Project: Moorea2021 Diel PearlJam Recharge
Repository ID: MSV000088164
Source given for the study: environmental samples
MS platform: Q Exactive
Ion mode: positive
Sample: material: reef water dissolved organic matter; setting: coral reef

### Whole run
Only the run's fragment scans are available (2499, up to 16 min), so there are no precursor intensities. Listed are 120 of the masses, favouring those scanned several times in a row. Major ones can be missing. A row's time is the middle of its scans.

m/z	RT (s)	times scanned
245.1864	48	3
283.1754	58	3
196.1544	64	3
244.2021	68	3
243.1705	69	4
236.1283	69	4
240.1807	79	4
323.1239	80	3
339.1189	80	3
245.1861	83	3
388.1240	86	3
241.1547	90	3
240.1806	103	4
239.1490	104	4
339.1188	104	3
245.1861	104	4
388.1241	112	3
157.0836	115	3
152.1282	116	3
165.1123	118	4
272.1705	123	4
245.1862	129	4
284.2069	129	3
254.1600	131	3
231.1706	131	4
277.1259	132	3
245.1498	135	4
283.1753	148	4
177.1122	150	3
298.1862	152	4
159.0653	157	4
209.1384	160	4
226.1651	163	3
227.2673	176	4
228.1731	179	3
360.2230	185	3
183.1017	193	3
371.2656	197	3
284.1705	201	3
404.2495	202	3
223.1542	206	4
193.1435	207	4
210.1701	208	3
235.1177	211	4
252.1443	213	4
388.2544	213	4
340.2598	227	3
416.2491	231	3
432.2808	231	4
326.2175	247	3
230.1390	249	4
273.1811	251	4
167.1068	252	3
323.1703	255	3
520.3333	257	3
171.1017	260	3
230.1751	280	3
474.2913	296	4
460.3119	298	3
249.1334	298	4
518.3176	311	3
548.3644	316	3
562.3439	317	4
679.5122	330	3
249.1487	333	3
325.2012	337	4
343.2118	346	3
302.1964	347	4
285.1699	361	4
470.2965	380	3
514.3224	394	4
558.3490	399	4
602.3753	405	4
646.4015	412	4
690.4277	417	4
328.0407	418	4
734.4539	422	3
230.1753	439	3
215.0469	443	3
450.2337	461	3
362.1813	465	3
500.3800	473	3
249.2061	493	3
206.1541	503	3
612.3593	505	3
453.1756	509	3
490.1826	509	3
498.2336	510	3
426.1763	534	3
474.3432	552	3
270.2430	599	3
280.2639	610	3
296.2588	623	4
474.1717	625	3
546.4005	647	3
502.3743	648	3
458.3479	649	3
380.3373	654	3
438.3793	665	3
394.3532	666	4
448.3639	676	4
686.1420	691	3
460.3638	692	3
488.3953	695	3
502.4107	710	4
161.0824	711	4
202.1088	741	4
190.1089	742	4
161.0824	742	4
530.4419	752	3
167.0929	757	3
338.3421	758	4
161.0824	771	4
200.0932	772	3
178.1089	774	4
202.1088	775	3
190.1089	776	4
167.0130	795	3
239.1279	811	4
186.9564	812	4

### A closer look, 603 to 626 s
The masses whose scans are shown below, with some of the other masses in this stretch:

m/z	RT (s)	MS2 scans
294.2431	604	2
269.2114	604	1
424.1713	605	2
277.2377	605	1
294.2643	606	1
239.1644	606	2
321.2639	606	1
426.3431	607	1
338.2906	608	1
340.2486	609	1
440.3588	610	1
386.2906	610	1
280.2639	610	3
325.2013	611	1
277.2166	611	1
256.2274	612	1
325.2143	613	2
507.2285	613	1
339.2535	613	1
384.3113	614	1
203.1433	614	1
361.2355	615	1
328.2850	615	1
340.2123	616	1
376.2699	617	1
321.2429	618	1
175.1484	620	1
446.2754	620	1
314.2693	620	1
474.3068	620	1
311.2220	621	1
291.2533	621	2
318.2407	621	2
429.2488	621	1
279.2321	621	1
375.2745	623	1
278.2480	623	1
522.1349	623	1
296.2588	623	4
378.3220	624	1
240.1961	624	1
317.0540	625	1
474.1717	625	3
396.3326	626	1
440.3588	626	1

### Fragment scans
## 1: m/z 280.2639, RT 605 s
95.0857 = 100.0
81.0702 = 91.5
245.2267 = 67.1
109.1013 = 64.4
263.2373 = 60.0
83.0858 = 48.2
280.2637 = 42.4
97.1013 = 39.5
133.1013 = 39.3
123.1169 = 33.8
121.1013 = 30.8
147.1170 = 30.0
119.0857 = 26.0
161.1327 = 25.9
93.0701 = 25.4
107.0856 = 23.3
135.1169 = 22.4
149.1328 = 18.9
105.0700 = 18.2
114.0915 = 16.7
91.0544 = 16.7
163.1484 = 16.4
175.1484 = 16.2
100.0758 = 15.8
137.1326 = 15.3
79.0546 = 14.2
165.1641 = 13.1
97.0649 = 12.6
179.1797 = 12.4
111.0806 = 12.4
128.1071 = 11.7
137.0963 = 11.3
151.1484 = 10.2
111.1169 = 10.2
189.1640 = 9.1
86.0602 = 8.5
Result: Ion formula C18H34NO+; adduct and structure open. (p = 0.99). Class: Fatty Acyls.
Annotated peaks: m/z 280.2637 precursor | m/z 263.2373 C18H31O+ (NH3 lost) | m/z 245.2267 C18H29+ (H2O + NH3 lost) | m/z 179.1797 C13H23+ | m/z 165.1641 C12H21+ | m/z 163.1484 C12H19+ | m/z 151.1484 C11H19+ | m/z 149.1328 C11H17+ | m/z 147.1170 C11H15+ | m/z 137.1326 C10H17+ | m/z 137.0963 C9H13O+ | m/z 135.1169 C10H15+ | m/z 133.1013 C10H13+ | m/z 128.1071 C7H14NO+ | m/z 123.1169 C9H15+ | m/z 121.1013 C9H13+ | m/z 119.0857 C9H11+ | m/z 114.0915 C6H12NO+ | m/z 111.1169 C8H15+ | m/z 111.0806 C7H11O+ | m/z 109.1013 C8H13+ | m/z 107.0856 C8H11+ | m/z 105.0700 C8H9+ | m/z 100.0758 C5H10NO+ | m/z 97.1013 C7H13+ | m/z 97.0649 C6H9O+ | m/z 95.0857 C7H11+ | m/z 93.0701 C7H9+ | m/z 91.0544 C7H7+ | m/z 86.0602 C4H8NO+ | m/z 83.0858 C6H11+ | m/z 81.0702 C6H9+ | m/z 79.0546 C6H7+

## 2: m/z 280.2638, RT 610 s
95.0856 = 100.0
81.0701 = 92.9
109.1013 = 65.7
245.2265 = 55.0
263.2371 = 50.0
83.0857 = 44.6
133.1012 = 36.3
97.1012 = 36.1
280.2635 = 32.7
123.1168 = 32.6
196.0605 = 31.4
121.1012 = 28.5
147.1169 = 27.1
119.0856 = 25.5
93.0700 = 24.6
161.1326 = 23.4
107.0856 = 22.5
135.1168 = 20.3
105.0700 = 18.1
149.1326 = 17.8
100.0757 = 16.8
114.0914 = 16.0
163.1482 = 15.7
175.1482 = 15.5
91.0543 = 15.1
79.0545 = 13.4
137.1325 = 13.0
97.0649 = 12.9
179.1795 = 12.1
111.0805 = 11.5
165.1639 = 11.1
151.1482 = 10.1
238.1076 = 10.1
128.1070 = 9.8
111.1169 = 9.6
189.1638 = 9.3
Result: Ion formula C18H34NO+; adduct and structure open. (p = 0.99).
Annotated peaks: m/z 280.2635 precursor | m/z 263.2371 C18H31O+ (NH3 lost) | m/z 245.2265 C18H29+ (H2O + NH3 lost) | m/z 179.1795 C13H23+ | m/z 165.1639 C12H21+ | m/z 163.1482 C12H19+ | m/z 151.1482 C11H19+ | m/z 149.1326 C11H17+ | m/z 147.1169 C11H15+ | m/z 137.1325 C10H17+ | m/z 135.1168 C10H15+ | m/z 133.1012 C10H13+ | m/z 128.1070 C7H14NO+ | m/z 123.1168 C9H15+ | m/z 121.1012 C9H13+ | m/z 119.0856 C9H11+ | m/z 114.0914 C6H12NO+ | m/z 111.1169 C8H15+ | m/z 111.0805 C7H11O+ | m/z 109.1013 C8H13+ | m/z 107.0856 C8H11+ | m/z 105.0700 C8H9+ | m/z 100.0757 C5H10NO+ | m/z 97.1012 C7H13+ | m/z 97.0649 C6H9O+ | m/z 95.0856 C7H11+ | m/z 93.0700 C7H9+ | m/z 91.0543 C7H7+ | m/z 83.0857 C6H11+ | m/z 81.0701 C6H9+ | m/z 79.0545 C6H7+

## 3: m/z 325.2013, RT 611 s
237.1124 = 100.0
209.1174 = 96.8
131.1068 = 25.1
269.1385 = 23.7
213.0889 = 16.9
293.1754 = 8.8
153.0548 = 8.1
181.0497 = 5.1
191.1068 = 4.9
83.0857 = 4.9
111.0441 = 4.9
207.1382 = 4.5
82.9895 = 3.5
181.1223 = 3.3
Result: C18H29O5+; most likely C18H28O5 as [M+H]+. No structure assigned. (p = 0.90).
Annotated peaks: m/z 293.1754 C17H25O4+ (CH4O lost) | m/z 269.1385 C14H21O5+ (C4H8 lost) | m/z 237.1124 C13H17O4+ (C5H12O lost) | m/z 209.1174 C12H17O3+ | m/z 207.1382 C13H19O2+ | m/z 191.1068 C12H15O2+ | m/z 181.0497 C9H9O4+ | m/z 153.0548 C8H9O3+ | m/z 131.1068 C7H15O2+ | m/z 111.0441 C6H7O2+ | m/z 83.0857 C6H11+

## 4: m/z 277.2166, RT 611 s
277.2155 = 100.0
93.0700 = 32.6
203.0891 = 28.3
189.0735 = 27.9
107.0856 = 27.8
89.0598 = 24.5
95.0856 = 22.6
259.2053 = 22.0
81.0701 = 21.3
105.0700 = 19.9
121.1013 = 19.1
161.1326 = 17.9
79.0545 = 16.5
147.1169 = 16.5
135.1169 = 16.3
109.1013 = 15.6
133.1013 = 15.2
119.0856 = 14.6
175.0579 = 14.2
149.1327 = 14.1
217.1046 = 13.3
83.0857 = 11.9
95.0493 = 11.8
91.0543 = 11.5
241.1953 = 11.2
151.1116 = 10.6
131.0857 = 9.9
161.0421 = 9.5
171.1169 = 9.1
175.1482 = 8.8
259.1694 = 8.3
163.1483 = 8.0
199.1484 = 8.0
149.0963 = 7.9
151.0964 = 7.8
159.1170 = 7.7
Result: Ion formula C18H29O2+; adduct and structure open. (p = 1.00).
Annotated peaks: m/z 277.2155 precursor | m/z 259.2053 C18H27O+ (H2O lost) | m/z 241.1953 C18H25+ (2 H2O lost) | m/z 199.1484 C15H19+ | m/z 175.1482 C13H19+ | m/z 163.1483 C12H19+ | m/z 161.1326 C12H17+ | m/z 159.1170 C12H15+ | m/z 151.1116 C10H15O+ | m/z 149.1327 C11H17+ | m/z 149.0963 C10H13O+ | m/z 147.1169 C11H15+ | m/z 135.1169 C10H15+ | m/z 133.1013 C10H13+ | m/z 131.0857 C10H11+ | m/z 121.1013 C9H13+ | m/z 119.0856 C9H11+ | m/z 109.1013 C8H13+ | m/z 107.0856 C8H11+ | m/z 105.0700 C8H9+ | m/z 95.0856 C7H11+ | m/z 95.0493 C6H7O+ | m/z 93.0700 C7H9+ | m/z 91.0543 C7H7+ | m/z 83.0857 C6H11+ | m/z 81.0701 C6H9+ | m/z 79.0545 C6H7+

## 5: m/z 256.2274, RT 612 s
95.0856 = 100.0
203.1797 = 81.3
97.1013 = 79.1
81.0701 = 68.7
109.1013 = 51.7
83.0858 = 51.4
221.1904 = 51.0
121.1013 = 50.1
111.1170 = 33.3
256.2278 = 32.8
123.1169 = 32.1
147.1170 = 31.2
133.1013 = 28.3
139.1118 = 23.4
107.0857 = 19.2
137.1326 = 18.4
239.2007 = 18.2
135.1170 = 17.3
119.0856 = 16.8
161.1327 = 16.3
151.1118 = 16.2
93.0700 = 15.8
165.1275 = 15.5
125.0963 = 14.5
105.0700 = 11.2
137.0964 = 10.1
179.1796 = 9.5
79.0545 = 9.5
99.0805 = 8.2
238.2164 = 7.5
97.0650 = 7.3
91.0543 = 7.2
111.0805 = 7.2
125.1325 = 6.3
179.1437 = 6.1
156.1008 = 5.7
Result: Ion formula C15H30NO2+; adduct and structure open. (p = 0.99).
Annotated peaks: m/z 256.2278 precursor | m/z 239.2007 C15H27O2+ (NH3 lost) | m/z 238.2164 C15H28NO+ (H2O lost) | m/z 221.1904 C15H25O+ (H2O + NH3 lost) | m/z 203.1797 C15H23+ (2 H2O + NH3 lost) | m/z 179.1796 C13H23+ (C2H7NO2 lost) | m/z 179.1437 C12H19O+ | m/z 161.1327 C12H17+ | m/z 139.1118 C9H15O+ | m/z 137.1326 C10H17+ | m/z 137.0964 C9H13O+ | m/z 135.1170 C10H15+ | m/z 133.1013 C10H13+ | m/z 125.1325 C9H17+ | m/z 125.0963 C8H13O+ | m/z 123.1169 C9H15+ | m/z 121.1013 C9H13+ | m/z 119.0856 C9H11+ | m/z 111.1170 C8H15+ | m/z 111.0805 C7H11O+ | m/z 109.1013 C8H13+ | m/z 107.0857 C8H11+ | m/z 105.0700 C8H9+ | m/z 99.0805 C6H11O+ | m/z 97.1013 C7H13+ | m/z 97.0650 C6H9O+ | m/z 95.0856 C7H11+ | m/z 93.0700 C7H9+ | m/z 91.0543 C7H7+ | m/z 83.0858 C6H11+ | m/z 81.0701 C6H9+ | m/z 79.0545 C6H7+

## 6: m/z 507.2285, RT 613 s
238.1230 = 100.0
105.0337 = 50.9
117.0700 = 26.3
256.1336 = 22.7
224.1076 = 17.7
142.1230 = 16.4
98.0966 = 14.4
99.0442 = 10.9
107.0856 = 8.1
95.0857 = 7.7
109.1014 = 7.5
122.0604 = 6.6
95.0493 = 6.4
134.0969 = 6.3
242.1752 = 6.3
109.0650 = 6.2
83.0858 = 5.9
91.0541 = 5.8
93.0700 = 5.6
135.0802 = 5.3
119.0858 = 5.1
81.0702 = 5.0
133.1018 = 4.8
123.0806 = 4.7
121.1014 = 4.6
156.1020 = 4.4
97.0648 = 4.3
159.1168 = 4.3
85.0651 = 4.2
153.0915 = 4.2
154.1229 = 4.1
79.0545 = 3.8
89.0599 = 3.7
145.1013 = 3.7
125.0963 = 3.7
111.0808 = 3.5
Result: Ion formula C32H31N2O4+; adduct and structure open. (p = 1.00).
Annotated peaks: m/z 256.1336 C16H18NO2+ | m/z 238.1230 C16H16NO+ | m/z 224.1076 C15H14NO+ | m/z 159.1168 C12H15+ | m/z 156.1020 C8H14NO2+ | m/z 154.1229 C9H16NO+ | m/z 153.0915 C9H13O2+ | m/z 142.1230 C8H16NO+ | m/z 135.0802 C9H11O+ | m/z 134.0969 C9H12N+ | m/z 133.1018 C10H13+ | m/z 123.0806 C8H11O+ | m/z 122.0604 C7H8NO+ | m/z 121.1014 C9H13+ | m/z 119.0858 C9H11+ | m/z 117.0700 C9H9+ | m/z 109.1014 C8H13+ | m/z 109.0650 C7H9O+ | m/z 107.0856 C8H11+ | m/z 105.0337 C7H5O+ | m/z 99.0442 C5H7O2+ | m/z 98.0966 C6H12N+ | m/z 97.0648 C6H9O+ | m/z 95.0857 C7H11+ | m/z 95.0493 C6H7O+ | m/z 93.0700 C7H9+ | m/z 91.0541 C7H7+ | m/z 85.0651 C5H9O+ | m/z 83.0858 C6H11+ | m/z 81.0702 C6H9+

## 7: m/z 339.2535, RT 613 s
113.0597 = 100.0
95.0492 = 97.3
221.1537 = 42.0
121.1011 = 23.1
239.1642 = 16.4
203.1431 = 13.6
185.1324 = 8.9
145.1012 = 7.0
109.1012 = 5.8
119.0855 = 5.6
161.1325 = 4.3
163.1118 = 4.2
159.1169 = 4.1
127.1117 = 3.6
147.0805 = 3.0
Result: C20H35O4+; most likely C20H34O4 as [M+H]+. No structure assigned. (p = 0.88).
Annotated peaks: m/z 239.1642 C14H23O3+ | m/z 221.1537 C14H21O2+ | m/z 185.1324 C14H17+ | m/z 163.1118 C11H15O+ | m/z 161.1325 C12H17+ | m/z 159.1169 C12H15+ | m/z 145.1012 C11H13+ | m/z 121.1011 C9H13+ | m/z 119.0855 C9H11+ | m/z 113.0597 C6H9O2+ | m/z 109.1012 C8H13+ | m/z 95.0492 C6H7O+

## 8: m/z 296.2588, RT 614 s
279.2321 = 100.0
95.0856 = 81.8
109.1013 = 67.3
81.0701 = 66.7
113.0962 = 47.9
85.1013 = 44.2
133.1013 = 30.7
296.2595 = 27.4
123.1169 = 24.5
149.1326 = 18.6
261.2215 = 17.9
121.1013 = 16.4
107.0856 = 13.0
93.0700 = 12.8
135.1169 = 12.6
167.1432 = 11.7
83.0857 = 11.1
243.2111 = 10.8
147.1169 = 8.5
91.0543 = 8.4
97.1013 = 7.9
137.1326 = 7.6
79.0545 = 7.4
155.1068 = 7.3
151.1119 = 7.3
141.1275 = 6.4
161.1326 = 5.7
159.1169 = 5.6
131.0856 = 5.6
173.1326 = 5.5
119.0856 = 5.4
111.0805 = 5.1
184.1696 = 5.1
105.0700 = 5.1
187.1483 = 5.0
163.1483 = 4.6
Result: Ion formula C18H34NO2+; adduct and structure open. (p = 1.00).
Annotated peaks: m/z 296.2595 precursor | m/z 279.2321 C18H31O2+ (NH3 lost) | m/z 261.2215 C18H29O+ (H2O + NH3 lost) | m/z 243.2111 C18H27+ (2 H2O + NH3 lost) | m/z 184.1696 C11H22NO+ | m/z 167.1432 C11H19O+ | m/z 163.1483 C12H19+ | m/z 161.1326 C12H17+ | m/z 159.1169 C12H15+ | m/z 155.1068 C9H15O2+ | m/z 151.1119 C10H15O+ | m/z 149.1326 C11H17+ | m/z 147.1169 C11H15+ | m/z 141.1275 C9H17O+ | m/z 137.1326 C10H17+ | m/z 135.1169 C10H15+ | m/z 133.1013 C10H13+ | m/z 131.0856 C10H11+ | m/z 123.1169 C9H15+ | m/z 121.1013 C9H13+ | m/z 119.0856 C9H11+ | m/z 113.0962 C7H13O+ | m/z 111.0805 C7H11O+ | m/z 109.1013 C8H13+ | m/z 107.0856 C8H11+ | m/z 105.0700 C8H9+ | m/z 97.1013 C7H13+ | m/z 95.0856 C7H11+ | m/z 93.0700 C7H9+ | m/z 91.0543 C7H7+ | m/z 85.1013 C6H13+ | m/z 83.0857 C6H11+ | m/z 81.0701 C6H9+ | m/z 79.0545 C6H7+

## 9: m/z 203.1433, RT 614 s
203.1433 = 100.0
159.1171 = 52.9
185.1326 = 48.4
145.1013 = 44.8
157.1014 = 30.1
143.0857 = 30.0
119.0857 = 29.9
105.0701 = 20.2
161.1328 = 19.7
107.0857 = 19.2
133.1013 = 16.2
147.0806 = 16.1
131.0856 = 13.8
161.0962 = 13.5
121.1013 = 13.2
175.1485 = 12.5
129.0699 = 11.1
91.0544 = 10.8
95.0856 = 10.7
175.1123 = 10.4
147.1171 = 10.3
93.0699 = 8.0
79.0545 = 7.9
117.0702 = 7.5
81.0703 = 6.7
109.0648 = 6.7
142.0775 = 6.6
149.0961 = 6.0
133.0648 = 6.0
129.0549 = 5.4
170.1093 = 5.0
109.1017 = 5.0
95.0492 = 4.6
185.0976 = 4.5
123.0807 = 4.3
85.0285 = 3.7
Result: Level 3: related to the [M+H-2H2O]+ ion of Dihydrojasmonic Acid, CCCCCC1C(=O)CCC1CC(=O)O, with +C2H2 (+26.0157 Da). 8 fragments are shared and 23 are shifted. Ion formula C14H19O+. Suggests C2H2 more (two carbons and a double bond). Treat the relationship as a lead only.
Annotated peaks: m/z 203.1433 precursor | m/z 185.1326 C14H17+ (H2O lost) | m/z 175.1485 C13H19+ (CO lost) | m/z 175.1123 C12H15O+ (C2H4 lost) | m/z 161.1328 C12H17+ (C2H2O lost) | m/z 161.0962 C11H13O+ (C3H6 lost) | m/z 159.1171 C12H15+ (C2H4O lost) | m/z 157.1014 C12H13+ (C2H6O lost) | m/z 149.0961 C10H13O+ (C4H6 lost) | m/z 147.1171 C11H15+ (C3H4O lost) | m/z 147.0806 C10H11O+ (C4H8 lost) | m/z 145.1013 C11H13+ (C3H6O lost) | m/z 143.0857 C11H11+ (C3H8O lost) | m/z 133.1013 C10H13+ (C4H6O lost) | m/z 133.0648 C9H9O+ (C5H10 lost) | m/z 131.0856 C10H11+ (C4H8O lost) | m/z 123.0807 C8H11O+ (C6H8 lost) | m/z 121.1013 C9H13+ (C5H6O lost) | m/z 119.0857 C9H11+ (C5H8O lost) | m/z 117.0702 C9H9+ (C5H10O lost) | m/z 109.1017 C8H13+ (C6H6O lost) | m/z 109.0648 C7H9O+ (C7H10 lost) | m/z 107.0857 C8H11+ (C6H8O lost) | m/z 105.0701 C8H9+ (C6H10O lost) | m/z 95.0856 C7H11+ | m/z 95.0492 C6H7O+ | m/z 93.0699 C7H9+ | m/z 91.0544 C7H7+ | m/z 81.0703 C6H9+ | m/z 79.0545 C6H7+

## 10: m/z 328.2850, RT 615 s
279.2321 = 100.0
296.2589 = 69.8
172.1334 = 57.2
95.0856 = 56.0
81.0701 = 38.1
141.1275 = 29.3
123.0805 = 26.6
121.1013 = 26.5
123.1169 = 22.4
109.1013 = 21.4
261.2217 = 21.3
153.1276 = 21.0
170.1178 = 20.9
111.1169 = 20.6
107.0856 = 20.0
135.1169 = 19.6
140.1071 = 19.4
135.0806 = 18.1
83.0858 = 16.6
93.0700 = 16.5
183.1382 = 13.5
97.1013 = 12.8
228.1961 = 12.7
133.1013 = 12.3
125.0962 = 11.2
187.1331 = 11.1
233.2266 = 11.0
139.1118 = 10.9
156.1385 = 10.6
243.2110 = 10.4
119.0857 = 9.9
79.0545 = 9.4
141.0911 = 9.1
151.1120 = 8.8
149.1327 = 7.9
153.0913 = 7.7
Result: Ion formula C19H38NO3+; adduct and structure open. (p = 1.00).
Annotated peaks: m/z 296.2589 C18H34NO2+ (CH4O lost) | m/z 279.2321 C18H31O2+ | m/z 261.2217 C18H29O+ | m/z 243.2110 C18H27+ | m/z 233.2266 C17H29+ | m/z 228.1961 C13H26NO2+ | m/z 187.1331 C10H19O3+ | m/z 183.1382 C11H19O2+ | m/z 172.1334 C9H18NO2+ | m/z 170.1178 C9H16NO2+ | m/z 156.1385 C9H18NO+ | m/z 153.1276 C10H17O+ | m/z 153.0913 C9H13O2+ | m/z 151.1120 C10H15O+ | m/z 149.1327 C11H17+ | m/z 141.1275 C9H17O+ | m/z 141.0911 C8H13O2+ | m/z 140.1071 C8H14NO+ | m/z 139.1118 C9H15O+ | m/z 135.1169 C10H15+ | m/z 135.0806 C9H11O+ | m/z 133.1013 C10H13+ | m/z 125.0962 C8H13O+ | m/z 123.1169 C9H15+ | m/z 123.0805 C8H11O+ | m/z 121.1013 C9H13+ | m/z 119.0857 C9H11+ | m/z 111.1169 C8H15+ | m/z 109.1013 C8H13+ | m/z 107.0856 C8H11+ | m/z 97.1013 C7H13+ | m/z 95.0856 C7H11+ | m/z 93.0700 C7H9+ | m/z 83.0858 C6H11+ | m/z 81.0701 C6H9+ | m/z 79.0545 C6H7+

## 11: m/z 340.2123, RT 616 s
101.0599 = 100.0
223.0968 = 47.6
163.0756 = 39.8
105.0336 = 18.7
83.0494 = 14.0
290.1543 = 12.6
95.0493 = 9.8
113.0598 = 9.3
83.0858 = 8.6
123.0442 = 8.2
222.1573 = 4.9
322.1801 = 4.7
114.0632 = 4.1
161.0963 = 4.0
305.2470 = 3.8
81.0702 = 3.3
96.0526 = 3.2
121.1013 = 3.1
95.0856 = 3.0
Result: C18H30NO5+; most likely C18H26O5 as [M+NH4]+. No structure assigned. (p = 0.97).
Annotated peaks: m/z 223.0968 C12H15O4+ | m/z 163.0756 C10H11O2+ | m/z 123.0442 C7H7O2+ | m/z 113.0598 C6H9O2+ | m/z 105.0336 C7H5O+ | m/z 101.0599 C5H9O2+ | m/z 95.0493 C6H7O+ | m/z 83.0858 C6H11+ | m/z 83.0494 C5H7O+

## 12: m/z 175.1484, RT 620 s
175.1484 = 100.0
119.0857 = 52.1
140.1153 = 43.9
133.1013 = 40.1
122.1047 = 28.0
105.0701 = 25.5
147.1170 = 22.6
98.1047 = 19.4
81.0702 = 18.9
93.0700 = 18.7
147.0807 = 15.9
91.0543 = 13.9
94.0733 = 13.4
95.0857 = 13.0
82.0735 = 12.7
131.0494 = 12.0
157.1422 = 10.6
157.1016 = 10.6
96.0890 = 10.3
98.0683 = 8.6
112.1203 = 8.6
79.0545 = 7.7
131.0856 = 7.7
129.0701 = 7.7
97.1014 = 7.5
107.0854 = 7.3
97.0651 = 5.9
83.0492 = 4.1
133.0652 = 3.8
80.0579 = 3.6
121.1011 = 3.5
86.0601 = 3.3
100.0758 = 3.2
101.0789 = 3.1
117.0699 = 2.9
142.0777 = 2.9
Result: Ion formula C13H19+; adduct and structure open. May be an in-source fragment. (p = 1.00).
Annotated peaks: m/z 175.1484 precursor | m/z 147.1170 C11H15+ (C2H4 lost) | m/z 133.1013 C10H13+ (C3H6 lost) | m/z 131.0856 C10H11+ (C3H8 lost) | m/z 121.1011 C9H13+ (C4H6 lost) | m/z 119.0857 C9H11+ (C4H8 lost) | m/z 117.0699 C9H9+ (C4H10 lost) | m/z 107.0854 C8H11+ (C5H8 lost) | m/z 105.0701 C8H9+ (C5H10 lost) | m/z 97.1014 C7H13+ (C6H6 lost) | m/z 95.0857 C7H11+ (C6H8 lost) | m/z 93.0700 C7H9+ (C6H10 lost) | m/z 91.0543 C7H7+ (C6H12 lost) | m/z 81.0702 C6H9+ (C7H10 lost) | m/z 79.0545 C6H7+ (C7H12 lost)

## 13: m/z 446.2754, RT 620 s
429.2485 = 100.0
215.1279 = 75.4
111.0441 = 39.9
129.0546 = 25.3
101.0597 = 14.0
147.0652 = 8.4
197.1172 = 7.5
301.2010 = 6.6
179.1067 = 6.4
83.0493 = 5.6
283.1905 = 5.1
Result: Ion formula C22H40NO8+; adduct and structure open. (p = 1.00).
Annotated peaks: m/z 429.2485 C22H37O8+ (NH3 lost) | m/z 301.2010 C16H29O5+ | m/z 283.1905 C16H27O4+ | m/z 215.1279 C11H19O4+ | m/z 197.1172 C11H17O3+ | m/z 179.1067 C11H15O2+ | m/z 147.0652 C6H11O4+ | m/z 129.0546 C6H9O3+ | m/z 111.0441 C6H7O2+ | m/z 101.0597 C5H9O2+ | m/z 83.0493 C5H7O+

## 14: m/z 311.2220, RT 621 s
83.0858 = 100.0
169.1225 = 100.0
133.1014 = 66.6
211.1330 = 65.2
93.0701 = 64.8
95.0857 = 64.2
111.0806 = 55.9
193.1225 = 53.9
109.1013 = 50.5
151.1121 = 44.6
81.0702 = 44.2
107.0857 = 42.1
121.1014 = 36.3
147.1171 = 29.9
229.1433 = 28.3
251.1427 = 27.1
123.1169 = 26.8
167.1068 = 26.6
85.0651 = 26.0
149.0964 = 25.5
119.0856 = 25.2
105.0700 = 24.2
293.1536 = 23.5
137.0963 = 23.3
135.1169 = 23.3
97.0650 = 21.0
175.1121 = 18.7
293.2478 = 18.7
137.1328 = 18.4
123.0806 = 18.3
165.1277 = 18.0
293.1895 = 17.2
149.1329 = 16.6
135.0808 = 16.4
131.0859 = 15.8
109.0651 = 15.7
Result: Ion formula C18H31O4+; adduct and structure open. (p = 1.00).
Annotated peaks: m/z 229.1433 C12H21O4+ (C6H10 lost) | m/z 211.1330 C12H19O3+ | m/z 193.1225 C12H17O2+ | m/z 169.1225 C10H17O2+ | m/z 167.1068 C10H15O2+ | m/z 165.1277 C11H17O+ | m/z 151.1121 C10H15O+ | m/z 149.1329 C11H17+ | m/z 149.0964 C10H13O+ | m/z 147.1171 C11H15+ | m/z 137.1328 C10H17+ | m/z 137.0963 C9H13O+ | m/z 135.1169 C10H15+ | m/z 135.0808 C9H11O+ | m/z 133.1014 C10H13+ | m/z 131.0859 C10H11+ | m/z 123.1169 C9H15+ | m/z 123.0806 C8H11O+ | m/z 121.1014 C9H13+ | m/z 119.0856 C9H11+ | m/z 111.0806 C7H11O+ | m/z 109.1013 C8H13+ | m/z 109.0651 C7H9O+ | m/z 107.0857 C8H11+ | m/z 105.0700 C8H9+ | m/z 97.0650 C6H9O+ | m/z 95.0857 C7H11+ | m/z 93.0701 C7H9+ | m/z 85.0651 C5H9O+ | m/z 83.0858 C6H11+ | m/z 81.0702 C6H9+

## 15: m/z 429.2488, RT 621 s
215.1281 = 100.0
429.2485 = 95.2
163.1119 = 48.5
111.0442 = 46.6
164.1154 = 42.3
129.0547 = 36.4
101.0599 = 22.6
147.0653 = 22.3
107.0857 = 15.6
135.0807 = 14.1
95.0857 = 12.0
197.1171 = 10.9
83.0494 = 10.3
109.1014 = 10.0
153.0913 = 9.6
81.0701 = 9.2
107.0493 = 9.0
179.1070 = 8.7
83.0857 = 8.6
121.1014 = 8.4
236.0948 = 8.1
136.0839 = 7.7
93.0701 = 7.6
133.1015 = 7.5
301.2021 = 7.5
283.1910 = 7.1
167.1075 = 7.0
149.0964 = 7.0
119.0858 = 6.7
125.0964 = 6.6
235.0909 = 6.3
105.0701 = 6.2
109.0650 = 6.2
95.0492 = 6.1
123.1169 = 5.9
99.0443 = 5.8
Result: Ion formula C22H37O8+; adduct and structure open. (p = 0.99).
Annotated peaks: m/z 429.2485 precursor | m/z 301.2021 C16H29O5+ | m/z 283.1910 C16H27O4+ | m/z 215.1281 C11H19O4+ | m/z 197.1171 C11H17O3+ | m/z 179.1070 C11H15O2+ | m/z 167.1075 C10H15O2+ | m/z 163.1119 C11H15O+ | m/z 153.0913 C9H13O2+ | m/z 149.0964 C10H13O+ | m/z 147.0653 C6H11O4+ | m/z 135.0807 C9H11O+ | m/z 133.1015 C10H13+ | m/z 129.0547 C6H9O3+ | m/z 125.0964 C8H13O+ | m/z 123.1169 C9H15+ | m/z 121.1014 C9H13+ | m/z 119.0858 C9H11+ | m/z 111.0442 C6H7O2+ | m/z 109.1014 C8H13+ | m/z 109.0650 C7H9O+ | m/z 107.0857 C8H11+ | m/z 107.0493 C7H7O+ | m/z 105.0701 C8H9+ | m/z 101.0599 C5H9O2+ | m/z 99.0443 C5H7O2+ | m/z 95.0857 C7H11+ | m/z 95.0492 C6H7O+ | m/z 93.0701 C7H9+ | m/z 83.0857 C6H11+ | m/z 83.0494 C5H7O+ | m/z 81.0701 C6H9+

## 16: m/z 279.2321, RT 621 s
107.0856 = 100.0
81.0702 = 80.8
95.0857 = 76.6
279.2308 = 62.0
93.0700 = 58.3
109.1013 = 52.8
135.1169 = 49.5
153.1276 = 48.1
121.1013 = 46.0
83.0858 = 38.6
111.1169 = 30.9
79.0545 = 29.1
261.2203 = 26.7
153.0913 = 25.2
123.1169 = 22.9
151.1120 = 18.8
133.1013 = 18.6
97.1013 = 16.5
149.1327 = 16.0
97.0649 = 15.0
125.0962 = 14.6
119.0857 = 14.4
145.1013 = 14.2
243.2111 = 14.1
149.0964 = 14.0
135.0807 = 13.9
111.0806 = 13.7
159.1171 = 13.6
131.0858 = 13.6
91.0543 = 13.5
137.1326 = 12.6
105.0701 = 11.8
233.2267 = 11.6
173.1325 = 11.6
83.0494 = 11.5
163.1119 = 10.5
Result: Ion formula C18H31O2+; adduct and structure open. (p = 1.00).
Annotated peaks: m/z 279.2308 precursor | m/z 243.2111 C18H27+ (2 H2O lost) | m/z 233.2267 C17H29+ (CH2O2 lost) | m/z 163.1119 C11H15O+ | m/z 153.1276 C10H17O+ | m/z 153.0913 C9H13O2+ | m/z 151.1120 C10H15O+ | m/z 149.1327 C11H17+ | m/z 149.0964 C10H13O+ | m/z 145.1013 C11H13+ | m/z 137.1326 C10H17+ | m/z 135.1169 C10H15+ | m/z 135.0807 C9H11O+ | m/z 133.1013 C10H13+ | m/z 131.0858 C10H11+ | m/z 125.0962 C8H13O+ | m/z 123.1169 C9H15+ | m/z 121.1013 C9H13+ | m/z 119.0857 C9H11+ | m/z 111.1169 C8H15+ | m/z 111.0806 C7H11O+ | m/z 109.1013 C8H13+ | m/z 107.0856 C8H11+ | m/z 105.0701 C8H9+ | m/z 97.1013 C7H13+ | m/z 97.0649 C6H9O+ | m/z 95.0857 C7H11+ | m/z 93.0700 C7H9+ | m/z 91.0543 C7H7+ | m/z 83.0858 C6H11+ | m/z 83.0494 C5H7O+ | m/z 81.0702 C6H9+ | m/z 79.0545 C6H7+

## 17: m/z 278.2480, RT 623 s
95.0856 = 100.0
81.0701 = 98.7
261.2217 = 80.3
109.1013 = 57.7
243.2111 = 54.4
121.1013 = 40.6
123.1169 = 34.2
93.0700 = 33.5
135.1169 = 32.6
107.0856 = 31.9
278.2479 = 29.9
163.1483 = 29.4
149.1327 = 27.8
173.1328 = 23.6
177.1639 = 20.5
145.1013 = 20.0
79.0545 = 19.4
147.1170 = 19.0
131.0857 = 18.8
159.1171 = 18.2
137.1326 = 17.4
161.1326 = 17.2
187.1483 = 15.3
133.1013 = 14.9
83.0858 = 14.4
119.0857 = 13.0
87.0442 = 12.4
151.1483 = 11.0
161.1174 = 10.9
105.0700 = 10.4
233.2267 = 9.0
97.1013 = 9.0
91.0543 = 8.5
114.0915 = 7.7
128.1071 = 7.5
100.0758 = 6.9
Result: Ion formula C18H32NO+; adduct and structure open. (p = 0.98).
Annotated peaks: m/z 278.2479 precursor | m/z 261.2217 C18H29O+ (NH3 lost) | m/z 243.2111 C18H27+ (H2O + NH3 lost) | m/z 233.2267 C17H29+ (CH3NO lost) | m/z 177.1639 C13H21+ | m/z 163.1483 C12H19+ | m/z 161.1326 C12H17+ | m/z 151.1483 C11H19+ | m/z 149.1327 C11H17+ | m/z 147.1170 C11H15+ | m/z 145.1013 C11H13+ | m/z 137.1326 C10H17+ | m/z 135.1169 C10H15+ | m/z 133.1013 C10H13+ | m/z 131.0857 C10H11+ | m/z 128.1071 C7H14NO+ | m/z 123.1169 C9H15+ | m/z 121.1013 C9H13+ | m/z 119.0857 C9H11+ | m/z 114.0915 C6H12NO+ | m/z 109.1013 C8H13+ | m/z 107.0856 C8H11+ | m/z 105.0700 C8H9+ | m/z 100.0758 C5H10NO+ | m/z 97.1013 C7H13+ | m/z 95.0856 C7H11+ | m/z 93.0700 C7H9+ | m/z 91.0543 C7H7+ | m/z 83.0858 C6H11+ | m/z 81.0701 C6H9+ | m/z 79.0545 C6H7+

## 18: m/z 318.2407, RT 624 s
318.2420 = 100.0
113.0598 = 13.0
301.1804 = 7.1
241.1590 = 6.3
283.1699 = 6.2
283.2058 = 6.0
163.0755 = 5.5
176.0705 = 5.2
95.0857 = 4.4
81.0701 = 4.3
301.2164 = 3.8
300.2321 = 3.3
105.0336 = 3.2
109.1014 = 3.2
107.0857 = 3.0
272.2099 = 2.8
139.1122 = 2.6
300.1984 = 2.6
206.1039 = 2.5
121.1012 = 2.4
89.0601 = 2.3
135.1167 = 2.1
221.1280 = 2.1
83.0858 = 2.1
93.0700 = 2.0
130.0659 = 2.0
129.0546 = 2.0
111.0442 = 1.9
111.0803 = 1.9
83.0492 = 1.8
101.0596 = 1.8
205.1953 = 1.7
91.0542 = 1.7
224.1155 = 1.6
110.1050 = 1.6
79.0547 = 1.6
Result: Ion formula C18H33NNaO2+; adduct and structure open. Another ion of the same compound would help confirm this. (p = 0.98).
Annotated peaks: m/z 318.2420 precursor | m/z 205.1953 C15H25+ | m/z 139.1122 C9H15O+ | m/z 135.1167 C10H15+ | m/z 121.1012 C9H13+ | m/z 113.0598 C6H9O2+ | m/z 111.0803 C7H11O+ | m/z 111.0442 C6H7O2+ | m/z 109.1014 C8H13+ | m/z 107.0857 C8H11+ | m/z 105.0336 C7H5O+ | m/z 101.0596 C5H9O2+ | m/z 95.0857 C7H11+ | m/z 93.0700 C7H9+ | m/z 91.0542 C7H7+ | m/z 83.0858 C6H11+ | m/z 83.0492 C5H7O+ | m/z 81.0701 C6H9+ | m/z 79.0547 C6H7+

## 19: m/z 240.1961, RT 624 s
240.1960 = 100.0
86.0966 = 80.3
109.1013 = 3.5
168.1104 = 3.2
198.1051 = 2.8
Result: Ion formula C14H26NO2+; adduct and structure open. (p = 0.99).
Annotated peaks: m/z 240.1960 precursor | m/z 109.1013 C8H13+ | m/z 86.0966 C5H12N+

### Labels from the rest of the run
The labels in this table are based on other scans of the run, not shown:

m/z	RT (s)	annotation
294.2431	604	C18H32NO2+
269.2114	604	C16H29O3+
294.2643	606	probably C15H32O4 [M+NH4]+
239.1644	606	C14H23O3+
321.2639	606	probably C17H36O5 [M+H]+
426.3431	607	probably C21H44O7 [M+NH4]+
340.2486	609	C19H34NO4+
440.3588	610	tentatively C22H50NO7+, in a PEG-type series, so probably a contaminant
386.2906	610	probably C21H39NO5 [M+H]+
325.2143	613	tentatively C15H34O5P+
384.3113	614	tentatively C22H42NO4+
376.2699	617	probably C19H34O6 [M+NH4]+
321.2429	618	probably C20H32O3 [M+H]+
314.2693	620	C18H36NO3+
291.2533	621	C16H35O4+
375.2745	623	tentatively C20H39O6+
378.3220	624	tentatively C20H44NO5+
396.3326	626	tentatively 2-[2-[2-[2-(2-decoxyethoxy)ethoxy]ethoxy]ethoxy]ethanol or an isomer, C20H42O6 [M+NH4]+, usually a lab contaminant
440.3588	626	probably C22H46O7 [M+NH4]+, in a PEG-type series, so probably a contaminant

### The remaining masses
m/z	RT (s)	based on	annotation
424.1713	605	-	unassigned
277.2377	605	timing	probably [M+H]+ of the molecule that gives 294.2643 (C15H32O4)
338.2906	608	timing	probably [M+NH4]+ of the molecule that gives 321.2639 (C17H36O5)
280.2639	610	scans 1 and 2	C18H34NO+
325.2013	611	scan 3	probably C18H28O5 [M+H]+
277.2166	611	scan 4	C18H29O2+
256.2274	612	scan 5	C15H30NO2+
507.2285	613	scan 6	C32H31N2O4+
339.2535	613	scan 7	probably C20H34O4 [M+H]+
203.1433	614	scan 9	C14H19O+
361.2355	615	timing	probably [M+Na]+ of the molecule that gives 339.2535 (C20H34O4)
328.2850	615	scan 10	C19H38NO3+
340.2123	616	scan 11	probably C18H26O5 [M+NH4]+
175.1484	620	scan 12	C13H19+
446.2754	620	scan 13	C22H40NO8+
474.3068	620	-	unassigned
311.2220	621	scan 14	C18H31O4+
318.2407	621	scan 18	probably C18H33NNaO2+
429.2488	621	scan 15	C22H37O8+
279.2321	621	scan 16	C18H31O2+
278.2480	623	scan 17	C18H32NO+
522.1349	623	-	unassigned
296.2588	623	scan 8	C18H34NO2+
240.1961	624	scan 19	C14H26NO2+
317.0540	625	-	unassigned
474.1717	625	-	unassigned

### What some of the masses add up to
- At 606 s, 2 masses probably come from one molecule, C15H32O4: 294.2643 [M+NH4]+ and 277.2377 [M+H]+.
- At 606 s, 2 masses probably come from one molecule, C17H36O5: 321.2639 [M+H]+ and 338.2906 [M+NH4]+.
- At 613 s, 2 masses probably come from one molecule, C20H34O4: 339.2535 [M+H]+ and 361.2355 [M+Na]+.